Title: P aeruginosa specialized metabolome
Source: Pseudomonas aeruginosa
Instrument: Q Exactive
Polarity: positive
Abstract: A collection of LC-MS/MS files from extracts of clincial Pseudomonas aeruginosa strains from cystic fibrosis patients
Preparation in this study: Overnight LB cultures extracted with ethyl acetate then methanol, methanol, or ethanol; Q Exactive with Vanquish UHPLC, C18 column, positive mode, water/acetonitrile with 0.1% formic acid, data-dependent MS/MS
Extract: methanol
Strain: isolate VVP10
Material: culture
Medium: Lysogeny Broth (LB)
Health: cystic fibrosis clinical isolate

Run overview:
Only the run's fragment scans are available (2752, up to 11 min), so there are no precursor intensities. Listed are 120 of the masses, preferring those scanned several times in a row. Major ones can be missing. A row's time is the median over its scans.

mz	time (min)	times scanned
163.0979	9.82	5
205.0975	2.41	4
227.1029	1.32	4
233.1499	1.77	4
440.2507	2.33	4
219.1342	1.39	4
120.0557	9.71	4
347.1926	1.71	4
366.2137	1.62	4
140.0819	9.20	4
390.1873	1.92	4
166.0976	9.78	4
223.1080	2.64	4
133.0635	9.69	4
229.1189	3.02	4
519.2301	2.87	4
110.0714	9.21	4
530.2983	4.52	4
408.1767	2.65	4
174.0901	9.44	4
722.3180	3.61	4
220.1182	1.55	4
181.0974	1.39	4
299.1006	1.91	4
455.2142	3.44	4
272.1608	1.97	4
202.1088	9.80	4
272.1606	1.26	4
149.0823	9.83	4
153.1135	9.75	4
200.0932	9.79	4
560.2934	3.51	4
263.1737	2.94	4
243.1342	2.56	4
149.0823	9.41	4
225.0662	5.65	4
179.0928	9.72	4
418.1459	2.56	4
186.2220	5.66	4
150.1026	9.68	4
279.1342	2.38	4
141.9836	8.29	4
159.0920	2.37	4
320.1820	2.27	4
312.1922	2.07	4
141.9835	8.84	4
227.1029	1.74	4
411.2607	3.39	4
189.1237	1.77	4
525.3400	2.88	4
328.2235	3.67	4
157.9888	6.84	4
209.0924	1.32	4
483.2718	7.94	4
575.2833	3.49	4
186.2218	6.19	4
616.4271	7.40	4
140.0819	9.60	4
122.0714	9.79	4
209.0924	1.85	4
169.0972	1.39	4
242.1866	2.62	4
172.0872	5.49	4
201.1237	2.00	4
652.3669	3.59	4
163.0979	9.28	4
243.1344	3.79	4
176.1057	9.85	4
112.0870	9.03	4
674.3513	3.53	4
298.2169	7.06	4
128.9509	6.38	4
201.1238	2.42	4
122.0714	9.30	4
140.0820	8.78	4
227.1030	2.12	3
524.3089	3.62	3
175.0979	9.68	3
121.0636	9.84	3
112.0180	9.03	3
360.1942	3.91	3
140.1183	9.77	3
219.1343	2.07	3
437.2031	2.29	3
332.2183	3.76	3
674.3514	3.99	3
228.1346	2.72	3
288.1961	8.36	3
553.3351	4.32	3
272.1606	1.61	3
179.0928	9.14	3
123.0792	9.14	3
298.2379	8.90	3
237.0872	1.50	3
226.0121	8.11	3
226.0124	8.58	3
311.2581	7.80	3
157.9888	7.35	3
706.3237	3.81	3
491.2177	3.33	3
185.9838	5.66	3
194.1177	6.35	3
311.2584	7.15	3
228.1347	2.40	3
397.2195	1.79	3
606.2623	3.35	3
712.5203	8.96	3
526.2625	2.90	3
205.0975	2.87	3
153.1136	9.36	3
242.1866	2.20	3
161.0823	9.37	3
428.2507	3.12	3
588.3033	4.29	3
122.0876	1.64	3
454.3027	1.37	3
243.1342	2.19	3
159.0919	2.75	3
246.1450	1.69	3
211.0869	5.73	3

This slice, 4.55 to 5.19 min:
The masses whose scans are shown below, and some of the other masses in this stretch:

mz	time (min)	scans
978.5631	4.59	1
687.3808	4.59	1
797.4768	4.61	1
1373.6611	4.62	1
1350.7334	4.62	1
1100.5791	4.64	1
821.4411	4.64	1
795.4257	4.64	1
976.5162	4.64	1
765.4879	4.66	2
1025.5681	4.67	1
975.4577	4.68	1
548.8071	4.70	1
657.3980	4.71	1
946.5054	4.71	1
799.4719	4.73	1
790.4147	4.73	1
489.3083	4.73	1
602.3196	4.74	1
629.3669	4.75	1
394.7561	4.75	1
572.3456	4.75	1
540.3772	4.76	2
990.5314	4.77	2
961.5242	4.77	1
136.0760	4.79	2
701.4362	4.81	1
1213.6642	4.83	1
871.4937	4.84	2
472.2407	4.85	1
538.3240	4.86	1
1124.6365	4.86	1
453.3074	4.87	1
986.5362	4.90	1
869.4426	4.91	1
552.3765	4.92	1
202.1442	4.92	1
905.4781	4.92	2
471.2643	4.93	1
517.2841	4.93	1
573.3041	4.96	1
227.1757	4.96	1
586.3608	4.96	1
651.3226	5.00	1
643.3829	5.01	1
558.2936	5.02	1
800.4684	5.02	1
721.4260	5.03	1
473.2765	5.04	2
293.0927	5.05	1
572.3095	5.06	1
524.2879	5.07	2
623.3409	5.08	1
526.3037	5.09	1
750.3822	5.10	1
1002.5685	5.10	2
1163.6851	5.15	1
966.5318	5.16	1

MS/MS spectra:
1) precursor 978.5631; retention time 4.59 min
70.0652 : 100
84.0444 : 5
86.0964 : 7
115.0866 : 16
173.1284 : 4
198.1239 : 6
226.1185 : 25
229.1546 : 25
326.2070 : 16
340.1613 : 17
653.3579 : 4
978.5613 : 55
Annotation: Best ion formula, uncertain: C45H76N11O13+.
Peak assignments:
  70.0652: C4H8N+
  84.0444: C4H6NO+
  86.0964: C5H12N+
  115.0866: C5H11N2O+
  173.1284: C8H17N2O2+
  198.1239: C9H16N3O2+
  226.1185: C10H16N3O3+
  229.1546: C11H21N2O3+
  326.2070: C16H28N3O4+
  653.3579: C24H49N10O11+
  978.5613: C45H76N11O13+ precursor

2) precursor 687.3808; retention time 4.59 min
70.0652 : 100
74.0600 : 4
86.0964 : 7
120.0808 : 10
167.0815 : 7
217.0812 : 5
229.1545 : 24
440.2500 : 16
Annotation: Ion C33H51N8O8+, likely [M+H]+ of C33H50N8O8; structure open. This scan alone may not settle the call.
Peak assignments:
  70.0652: C4H8N+
  74.0600: C3H8NO+
  86.0964: C5H12N+
  120.0808: C8H10N+
  167.0815: C8H11N2O2+
  217.0812: C8H13N2O5+
  229.1545: C11H21N2O3+
  440.2500: C20H34N5O6+

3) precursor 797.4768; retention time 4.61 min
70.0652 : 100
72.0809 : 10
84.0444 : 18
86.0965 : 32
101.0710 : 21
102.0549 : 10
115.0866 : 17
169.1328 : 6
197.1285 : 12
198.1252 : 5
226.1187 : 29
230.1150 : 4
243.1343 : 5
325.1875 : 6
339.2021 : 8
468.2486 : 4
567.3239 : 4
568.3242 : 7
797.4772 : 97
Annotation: Ion C37H65N8O11+, likely [M+H]+ of C37H64N8O11; structure open. This scan alone may not settle the call.
Peak assignments:
  70.0652: C4H8N+
  72.0809: C4H10N+
  84.0444: C4H6NO+
  86.0965: C5H12N+
  101.0710: C4H9N2O+
  102.0549: C4H8NO2+
  115.0866: C5H11N2O+
  169.1328: C9H17N2O+
  197.1285: C10H17N2O2+
  226.1187: C10H16N3O3+
  230.1150: C10H12N7+
  243.1343: C11H19N2O4+
  797.4772: C37H65N8O11+ precursor

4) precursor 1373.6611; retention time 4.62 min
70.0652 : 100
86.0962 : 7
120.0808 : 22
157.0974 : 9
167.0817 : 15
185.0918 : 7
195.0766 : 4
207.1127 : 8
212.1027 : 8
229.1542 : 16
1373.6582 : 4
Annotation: Fragments with one fitting formula: 167.0817 C8H11N2O2+, 157.0974 C7H13N2O2+, 120.0808 C8H10N+, 86.0962 C5H12N+, 70.0652 C4H8N+. Possible markers: 120.0808 (phenylalanine immonium), 70.0652 (proline immonium).

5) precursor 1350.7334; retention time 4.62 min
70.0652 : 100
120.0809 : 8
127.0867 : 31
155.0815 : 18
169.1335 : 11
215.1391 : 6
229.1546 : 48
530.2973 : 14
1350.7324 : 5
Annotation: Fragments with one fitting formula: 169.1335 C9H17N2O+, 155.0815 C7H11N2O2+, 127.0867 C6H11N2O+, 120.0809 C8H10N+, 70.0652 C4H8N+. Possible markers: 70.0652 (proline immonium).

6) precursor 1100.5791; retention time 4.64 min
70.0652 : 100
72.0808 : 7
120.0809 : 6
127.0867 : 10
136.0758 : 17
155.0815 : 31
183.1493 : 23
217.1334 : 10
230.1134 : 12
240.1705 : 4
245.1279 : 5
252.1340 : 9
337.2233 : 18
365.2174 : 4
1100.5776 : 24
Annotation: Tentatively CCC(C)C(NC(=O)C1CCCN1C(=O)CNC(=O)C1CCCN1C(=O)C(Cc1ccccc1)NC(=O)C1CCCN1C(=O)C(Cc1ccc(O)cc1)NC(=O)C(N)C(C)C)C(=O)N1CCCC1C(=O)NC(CC(N)=O)C(=O)O or a related isomer (C55H77N11O13, [M+H]+).
Peak assignments:
  70.0652: C4H8N+
  72.0808: C4H10N+
  120.0809: C8H10N+
  127.0867: C6H11N2O+
  136.0758: C8H10NO+
  155.0815: C7H11N2O2+
  183.1493: C10H19N2O+
  217.1334: C13H17N2O+
  230.1134: C9H16N3O4+
  240.1705: C12H22N3O2+
  245.1279: C14H17N2O2+
  252.1340: C12H18N3O3+
  337.2233: C17H29N4O3+
  1100.5776: C55H78N11O13+ precursor

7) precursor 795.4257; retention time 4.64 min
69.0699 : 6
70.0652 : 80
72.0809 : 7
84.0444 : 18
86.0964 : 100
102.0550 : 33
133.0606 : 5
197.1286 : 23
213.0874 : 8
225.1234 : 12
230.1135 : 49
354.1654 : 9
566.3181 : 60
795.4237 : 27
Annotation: Ion C36H59N8O12+, likely [M+H]+ of C36H58N8O12; structure open.
Peak assignments:
  69.0699: C5H9+
  70.0652: C4H8N+
  72.0809: C4H10N+
  84.0444: C4H6NO+
  86.0964: C5H12N+
  102.0550: C4H8NO2+
  133.0606: C4H9N2O3+
  197.1286: C10H17N2O2+
  225.1234: C11H17N2O3+
  230.1135: C9H16N3O4+
  354.1654: C16H24N3O6+
  795.4237: C36H59N8O12+ precursor

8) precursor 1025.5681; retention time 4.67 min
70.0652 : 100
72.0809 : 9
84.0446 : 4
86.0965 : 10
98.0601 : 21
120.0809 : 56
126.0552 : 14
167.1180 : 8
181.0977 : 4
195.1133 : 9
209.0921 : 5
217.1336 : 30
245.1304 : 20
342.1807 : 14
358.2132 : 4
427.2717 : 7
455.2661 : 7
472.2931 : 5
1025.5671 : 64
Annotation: Best ion formula, uncertain: C50H77N10O13+.
Peak assignments:
  70.0652: C4H8N+
  72.0809: C4H10N+
  84.0446: C4H6NO+
  86.0965: C5H12N+
  98.0601: C5H8NO+
  120.0809: C8H10N+
  126.0552: C6H8NO2+
  167.1180: C9H15N2O+
  181.0977: C9H13N2O2+
  195.1133: C10H15N2O2+
  209.0921: C10H13N2O3+
  217.1336: C13H17N2O+
  342.1807: C19H24N3O3+
  358.2132: C20H28N3O3+
  1025.5671: C50H77N10O13+ precursor

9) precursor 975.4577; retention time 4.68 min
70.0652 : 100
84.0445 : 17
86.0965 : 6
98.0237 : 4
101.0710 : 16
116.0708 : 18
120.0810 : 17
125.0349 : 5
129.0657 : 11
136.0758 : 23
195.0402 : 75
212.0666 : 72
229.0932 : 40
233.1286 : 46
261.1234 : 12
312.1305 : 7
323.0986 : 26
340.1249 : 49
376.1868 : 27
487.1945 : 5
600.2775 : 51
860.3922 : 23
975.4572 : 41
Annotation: Ion C47H63N10O13+, likely [M+H]+ of C47H62N10O13; structure open.
Peak assignments:
  70.0652: C4H8N+
  84.0445: C4H6NO+
  86.0965: C5H12N+
  98.0237: C4H4NO2+
  101.0710: C4H9N2O+
  116.0708: C5H10NO2+
  120.0810: C8H10N+
  125.0349: C5H5N2O2+
  129.0657: C5H9N2O2+
  136.0758: C8H10NO+
  195.0402: C8H7N2O4+
  212.0666: C8H10N3O4+
  229.0932: C8H13N4O4+
  233.1286: C13H17N2O2+
  261.1234: C14H17N2O3+
  312.1305: C12H18N5O5+
  323.0986: C13H15N4O6+
  860.3922: C42H54N9O11+
  975.4572: C47H63N10O13+ precursor

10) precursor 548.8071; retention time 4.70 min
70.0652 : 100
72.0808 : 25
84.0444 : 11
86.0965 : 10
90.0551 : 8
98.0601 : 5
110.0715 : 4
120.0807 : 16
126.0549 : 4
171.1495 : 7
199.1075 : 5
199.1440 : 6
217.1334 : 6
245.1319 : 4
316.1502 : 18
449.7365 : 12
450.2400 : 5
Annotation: Fragments with one fitting formula: 171.1495 C9H19N2O+, 120.0807 C8H10N+, 98.0601 C5H8NO+, 90.0551 C3H8NO2+, 86.0965 C5H12N+, 84.0444 C4H6NO+, 72.0808 C4H10N+, 70.0652 C4H8N+. Possible markers: 120.0807 (phenylalanine immonium), 70.0652 (proline immonium).

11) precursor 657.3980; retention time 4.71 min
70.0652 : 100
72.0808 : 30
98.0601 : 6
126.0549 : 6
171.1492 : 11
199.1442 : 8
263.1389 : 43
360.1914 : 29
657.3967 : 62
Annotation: Tentatively CC(C)C(N)C(=O)NC(C(=O)NC(C(=O)N1CCCC1C(=O)N1CCCC1C(=O)NC(Cc1ccccc1)C(=O)O)C(C)C)C(C)C or a related isomer (C34H52N6O7, [M+H]+). Likely class: Polypeptides.
Peak assignments:
  70.0652: C4H8N+
  72.0808: C4H10N+
  98.0601: C5H8NO+
  126.0549: C6H8NO2+
  171.1492: C9H19N2O+
  199.1442: C10H19N2O2+
  263.1389: C14H19N2O3+
  360.1914: C19H26N3O4+
  657.3967: C34H53N6O7+ precursor

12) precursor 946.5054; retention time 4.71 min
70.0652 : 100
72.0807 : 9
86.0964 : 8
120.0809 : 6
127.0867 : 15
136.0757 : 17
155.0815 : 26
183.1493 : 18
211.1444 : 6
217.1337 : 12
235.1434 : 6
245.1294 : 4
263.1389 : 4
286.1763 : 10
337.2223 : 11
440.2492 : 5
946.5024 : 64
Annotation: Best ion formula, uncertain: C48H68N9O11+.
Peak assignments:
  70.0652: C4H8N+
  72.0807: C4H10N+
  86.0964: C5H12N+
  120.0809: C8H10N+
  127.0867: C6H11N2O+
  136.0757: C8H10NO+
  155.0815: C7H11N2O2+
  183.1493: C10H19N2O+
  211.1444: C11H19N2O2+
  217.1337: C13H17N2O+
  235.1434: C13H19N2O2+
  245.1294: C14H17N2O2+
  263.1389: C14H19N2O3+
  286.1763: C13H24N3O4+
  337.2223: C16H33O7+
  946.5024: C48H68N9O11+ precursor

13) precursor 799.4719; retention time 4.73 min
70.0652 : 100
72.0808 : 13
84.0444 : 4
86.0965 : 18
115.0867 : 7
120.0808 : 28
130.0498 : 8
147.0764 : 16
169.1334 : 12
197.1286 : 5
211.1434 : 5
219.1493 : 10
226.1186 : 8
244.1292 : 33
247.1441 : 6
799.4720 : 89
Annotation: Best ion formula, uncertain: C40H63N8O9+.
Peak assignments:
  70.0652: C4H8N+
  72.0808: C4H10N+
  84.0444: C4H6NO+
  86.0965: C5H12N+
  115.0867: C5H11N2O+
  120.0808: C8H10N+
  130.0498: C5H8NO3+
  147.0764: C5H11N2O3+
  169.1334: C9H17N2O+
  197.1286: C10H17N2O2+
  211.1434: C11H19N2O2+
  219.1493: C13H19N2O+
  226.1186: C10H16N3O3+
  244.1292: C10H18N3O4+
  247.1441: C14H19N2O2+
  799.4720: C40H63N8O9+ precursor

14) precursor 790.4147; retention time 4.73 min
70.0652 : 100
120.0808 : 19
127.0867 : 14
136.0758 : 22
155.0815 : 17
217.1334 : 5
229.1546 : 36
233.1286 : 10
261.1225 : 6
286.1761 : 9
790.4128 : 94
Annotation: Tentatively CCC(C)C(NC(=O)C1CCCN1C(=O)CNC(=O)C1CCCN1C(=O)C(Cc1ccccc1)NC(=O)C1CCCN1C(=O)C(N)Cc1ccc(O)cc1)C(=O)O or a related isomer (C41H55N7O9, [M+H]+).
Peak assignments:
  70.0652: C4H8N+
  120.0808: C8H10N+
  127.0867: C6H11N2O+
  136.0758: C8H10NO+
  155.0815: C7H11N2O2+
  217.1334: C13H17N2O+
  229.1546: C11H21N2O3+
  233.1286: C13H17N2O2+
  261.1225: C14H17N2O3+
  286.1761: C13H24N3O4+
  790.4128: C41H56N7O9+ precursor

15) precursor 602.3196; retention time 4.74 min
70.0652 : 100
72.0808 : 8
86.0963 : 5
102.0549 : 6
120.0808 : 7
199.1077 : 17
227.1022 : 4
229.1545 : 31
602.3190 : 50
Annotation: Fragments with one fitting formula: 120.0808 C8H10N+, 102.0549 C4H8NO2+, 86.0963 C5H12N+, 72.0808 C4H10N+, 70.0652 C4H8N+. Possible markers: 70.0652 (proline immonium).

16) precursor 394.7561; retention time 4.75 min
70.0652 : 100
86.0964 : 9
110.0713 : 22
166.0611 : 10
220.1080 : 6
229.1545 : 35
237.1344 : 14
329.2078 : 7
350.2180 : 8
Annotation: Fragments with one fitting formula: 110.0713 C5H8N3+, 86.0964 C5H12N+, 70.0652 C4H8N+. Possible markers: 110.0713 (histidine immonium), 70.0652 (proline immonium).

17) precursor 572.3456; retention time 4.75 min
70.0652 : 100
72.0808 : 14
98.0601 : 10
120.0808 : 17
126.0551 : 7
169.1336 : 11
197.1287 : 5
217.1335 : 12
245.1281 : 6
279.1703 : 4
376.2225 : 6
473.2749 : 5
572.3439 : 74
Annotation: Tentatively CC(C)CC(NC(=O)C(Cc1ccccc1)NC(=O)C1CCCN1C(=O)C1CCCN1C(=O)C(N)C(C)C)C(=O)O or a related isomer (C30H45N5O6, [M+H]+).
Peak assignments:
  70.0652: C4H8N+
  72.0808: C4H10N+
  98.0601: C5H8NO+
  120.0808: C8H10N+
  126.0551: C6H8NO2+
  169.1336: C9H17N2O+
  197.1287: C10H17N2O2+
  217.1335: C13H17N2O+
  245.1281: C14H17N2O2+
  279.1703: C15H23N2O3+
  376.2225: C20H30N3O4+
  473.2749: C25H37N4O5+ loss of C5H9NO
  572.3439: C30H46N5O6+ precursor

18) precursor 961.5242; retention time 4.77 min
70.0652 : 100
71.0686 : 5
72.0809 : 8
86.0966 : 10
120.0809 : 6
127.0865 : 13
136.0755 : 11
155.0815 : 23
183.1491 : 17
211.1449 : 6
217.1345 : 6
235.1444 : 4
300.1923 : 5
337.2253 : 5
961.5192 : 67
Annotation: Best ion formula, uncertain: C49H70N9O11+. What was isolated is the M+1 isotope of that ion.

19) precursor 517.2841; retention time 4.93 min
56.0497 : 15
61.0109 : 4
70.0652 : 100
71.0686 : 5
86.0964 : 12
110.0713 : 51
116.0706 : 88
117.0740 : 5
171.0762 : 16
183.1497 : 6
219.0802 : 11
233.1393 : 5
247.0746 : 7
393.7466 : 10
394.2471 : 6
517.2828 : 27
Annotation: Fragments with one fitting formula: 171.0762 C7H11N2O3+, 116.0706 C5H10NO2+, 110.0713 C5H8N3+, 86.0964 C5H12N+, 70.0652 C4H8N+, 56.0497 C3H6N+. Possible markers: 110.0713 (histidine immonium), 70.0652 (proline immonium).

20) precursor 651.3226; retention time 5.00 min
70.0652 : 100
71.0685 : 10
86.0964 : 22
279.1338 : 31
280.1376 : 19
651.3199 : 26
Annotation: Fragments with one fitting formula: 86.0964 C5H12N+, 70.0652 C4H8N+. Possible markers: 86.0964 (leucine or isoleucine immonium), 70.0652 (proline immonium).

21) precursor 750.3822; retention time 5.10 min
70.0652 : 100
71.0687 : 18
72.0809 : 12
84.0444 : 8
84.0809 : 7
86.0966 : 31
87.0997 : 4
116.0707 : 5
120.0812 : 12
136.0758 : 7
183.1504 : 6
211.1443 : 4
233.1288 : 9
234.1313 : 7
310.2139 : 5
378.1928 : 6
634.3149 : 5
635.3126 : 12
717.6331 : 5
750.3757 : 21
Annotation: Fragments with one fitting formula: 136.0758 C8H10NO+, 120.0812 C8H10N+, 116.0707 C5H10NO2+, 86.0966 C5H12N+, 84.0809 C5H10N+, 84.0444 C4H6NO+, 72.0809 C4H10N+, 70.0652 C4H8N+. Possible markers: 86.0966 (leucine or isoleucine immonium), 70.0652 (proline immonium).

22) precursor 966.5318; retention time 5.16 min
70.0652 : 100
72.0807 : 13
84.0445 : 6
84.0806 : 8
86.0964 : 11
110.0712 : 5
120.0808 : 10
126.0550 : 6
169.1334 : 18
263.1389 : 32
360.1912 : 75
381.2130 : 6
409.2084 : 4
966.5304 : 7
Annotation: Ion C48H72N9O12+, likely [M+H]+ of C48H71N9O12; structure open.
Peak assignments:
  70.0652: C4H8N+
  72.0807: C4H10N+
  84.0445: C4H6NO+
  84.0806: C5H10N+
  86.0964: C5H12N+
  110.0712: C5H8N3+
  120.0808: C8H10N+
  126.0550: C6H8NO2+
  169.1334: C9H17N2O+
  263.1389: C14H19N2O3+
  360.1912: C19H26N3O4+
  966.5304: C48H72N9O12+ precursor

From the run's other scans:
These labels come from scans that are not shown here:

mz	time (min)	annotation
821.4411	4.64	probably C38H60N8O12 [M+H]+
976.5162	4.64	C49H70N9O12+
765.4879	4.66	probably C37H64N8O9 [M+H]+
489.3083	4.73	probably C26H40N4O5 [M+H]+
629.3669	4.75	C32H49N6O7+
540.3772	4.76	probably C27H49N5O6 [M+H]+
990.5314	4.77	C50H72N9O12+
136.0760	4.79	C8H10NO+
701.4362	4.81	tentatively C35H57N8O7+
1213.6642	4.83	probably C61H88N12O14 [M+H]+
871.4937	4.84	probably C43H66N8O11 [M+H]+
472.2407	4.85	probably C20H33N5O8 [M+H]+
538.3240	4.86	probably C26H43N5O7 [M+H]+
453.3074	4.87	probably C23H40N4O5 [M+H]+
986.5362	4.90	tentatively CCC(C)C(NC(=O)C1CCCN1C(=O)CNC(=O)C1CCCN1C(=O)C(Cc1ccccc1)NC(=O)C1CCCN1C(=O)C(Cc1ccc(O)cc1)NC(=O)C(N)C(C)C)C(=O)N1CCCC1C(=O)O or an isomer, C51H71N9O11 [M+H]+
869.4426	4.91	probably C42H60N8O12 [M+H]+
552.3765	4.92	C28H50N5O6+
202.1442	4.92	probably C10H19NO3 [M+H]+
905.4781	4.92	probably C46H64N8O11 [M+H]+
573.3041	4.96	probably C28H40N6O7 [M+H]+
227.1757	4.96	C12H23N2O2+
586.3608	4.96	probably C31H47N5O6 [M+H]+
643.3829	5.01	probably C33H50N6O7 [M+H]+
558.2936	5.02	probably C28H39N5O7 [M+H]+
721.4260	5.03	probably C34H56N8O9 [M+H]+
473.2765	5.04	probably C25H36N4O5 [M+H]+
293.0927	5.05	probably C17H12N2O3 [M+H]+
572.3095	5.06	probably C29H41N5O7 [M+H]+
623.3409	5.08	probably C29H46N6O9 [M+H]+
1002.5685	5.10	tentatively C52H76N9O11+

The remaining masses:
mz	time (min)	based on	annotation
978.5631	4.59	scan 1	tentatively C45H76N11O13+
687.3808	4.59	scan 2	probably C33H50N8O8 [M+H]+
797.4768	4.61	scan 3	probably C37H64N8O11 [M+H]+
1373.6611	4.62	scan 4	unknown
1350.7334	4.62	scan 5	unknown
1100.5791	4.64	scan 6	tentatively CCC(C)C(NC(=O)C1CCCN1C(=O)CNC(=O)C1CCCN1C(=O)C(Cc1ccccc1)NC(=O)C1CCCN1C(=O)C(Cc1ccc(O)cc1)NC(=O)C(N)C(C)C)C(=O)N1CCCC1C(=O)NC(CC(N)=O)C(=O)O or an isomer, C55H77N11O13 [M+H]+
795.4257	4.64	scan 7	probably C36H58N8O12 [M+H]+
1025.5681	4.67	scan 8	tentatively C50H77N10O13+
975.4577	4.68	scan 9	probably C47H62N10O13 [M+H]+
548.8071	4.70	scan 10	unknown
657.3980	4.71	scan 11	tentatively CC(C)C(N)C(=O)NC(C(=O)NC(C(=O)N1CCCC1C(=O)N1CCCC1C(=O)NC(Cc1ccccc1)C(=O)O)C(C)C)C(C)C or an isomer, C34H52N6O7 [M+H]+
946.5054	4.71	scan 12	tentatively C48H68N9O11+
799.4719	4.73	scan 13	tentatively C40H63N8O9+
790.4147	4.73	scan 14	tentatively CCC(C)C(NC(=O)C1CCCN1C(=O)CNC(=O)C1CCCN1C(=O)C(Cc1ccccc1)NC(=O)C1CCCN1C(=O)C(N)Cc1ccc(O)cc1)C(=O)O or an isomer, C41H55N7O9 [M+H]+
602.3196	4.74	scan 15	unknown
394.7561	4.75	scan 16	unknown
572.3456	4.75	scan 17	tentatively CC(C)CC(NC(=O)C(Cc1ccccc1)NC(=O)C1CCCN1C(=O)C1CCCN1C(=O)C(N)C(C)C)C(=O)O or an isomer, C30H45N5O6 [M+H]+
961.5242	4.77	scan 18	perhaps an isotope peak of C49H70N9O11+
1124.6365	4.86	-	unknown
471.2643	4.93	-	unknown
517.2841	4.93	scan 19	unknown
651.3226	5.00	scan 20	unknown
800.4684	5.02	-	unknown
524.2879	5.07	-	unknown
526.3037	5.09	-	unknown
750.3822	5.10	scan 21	unknown
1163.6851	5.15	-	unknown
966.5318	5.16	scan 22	probably C48H71N9O12 [M+H]+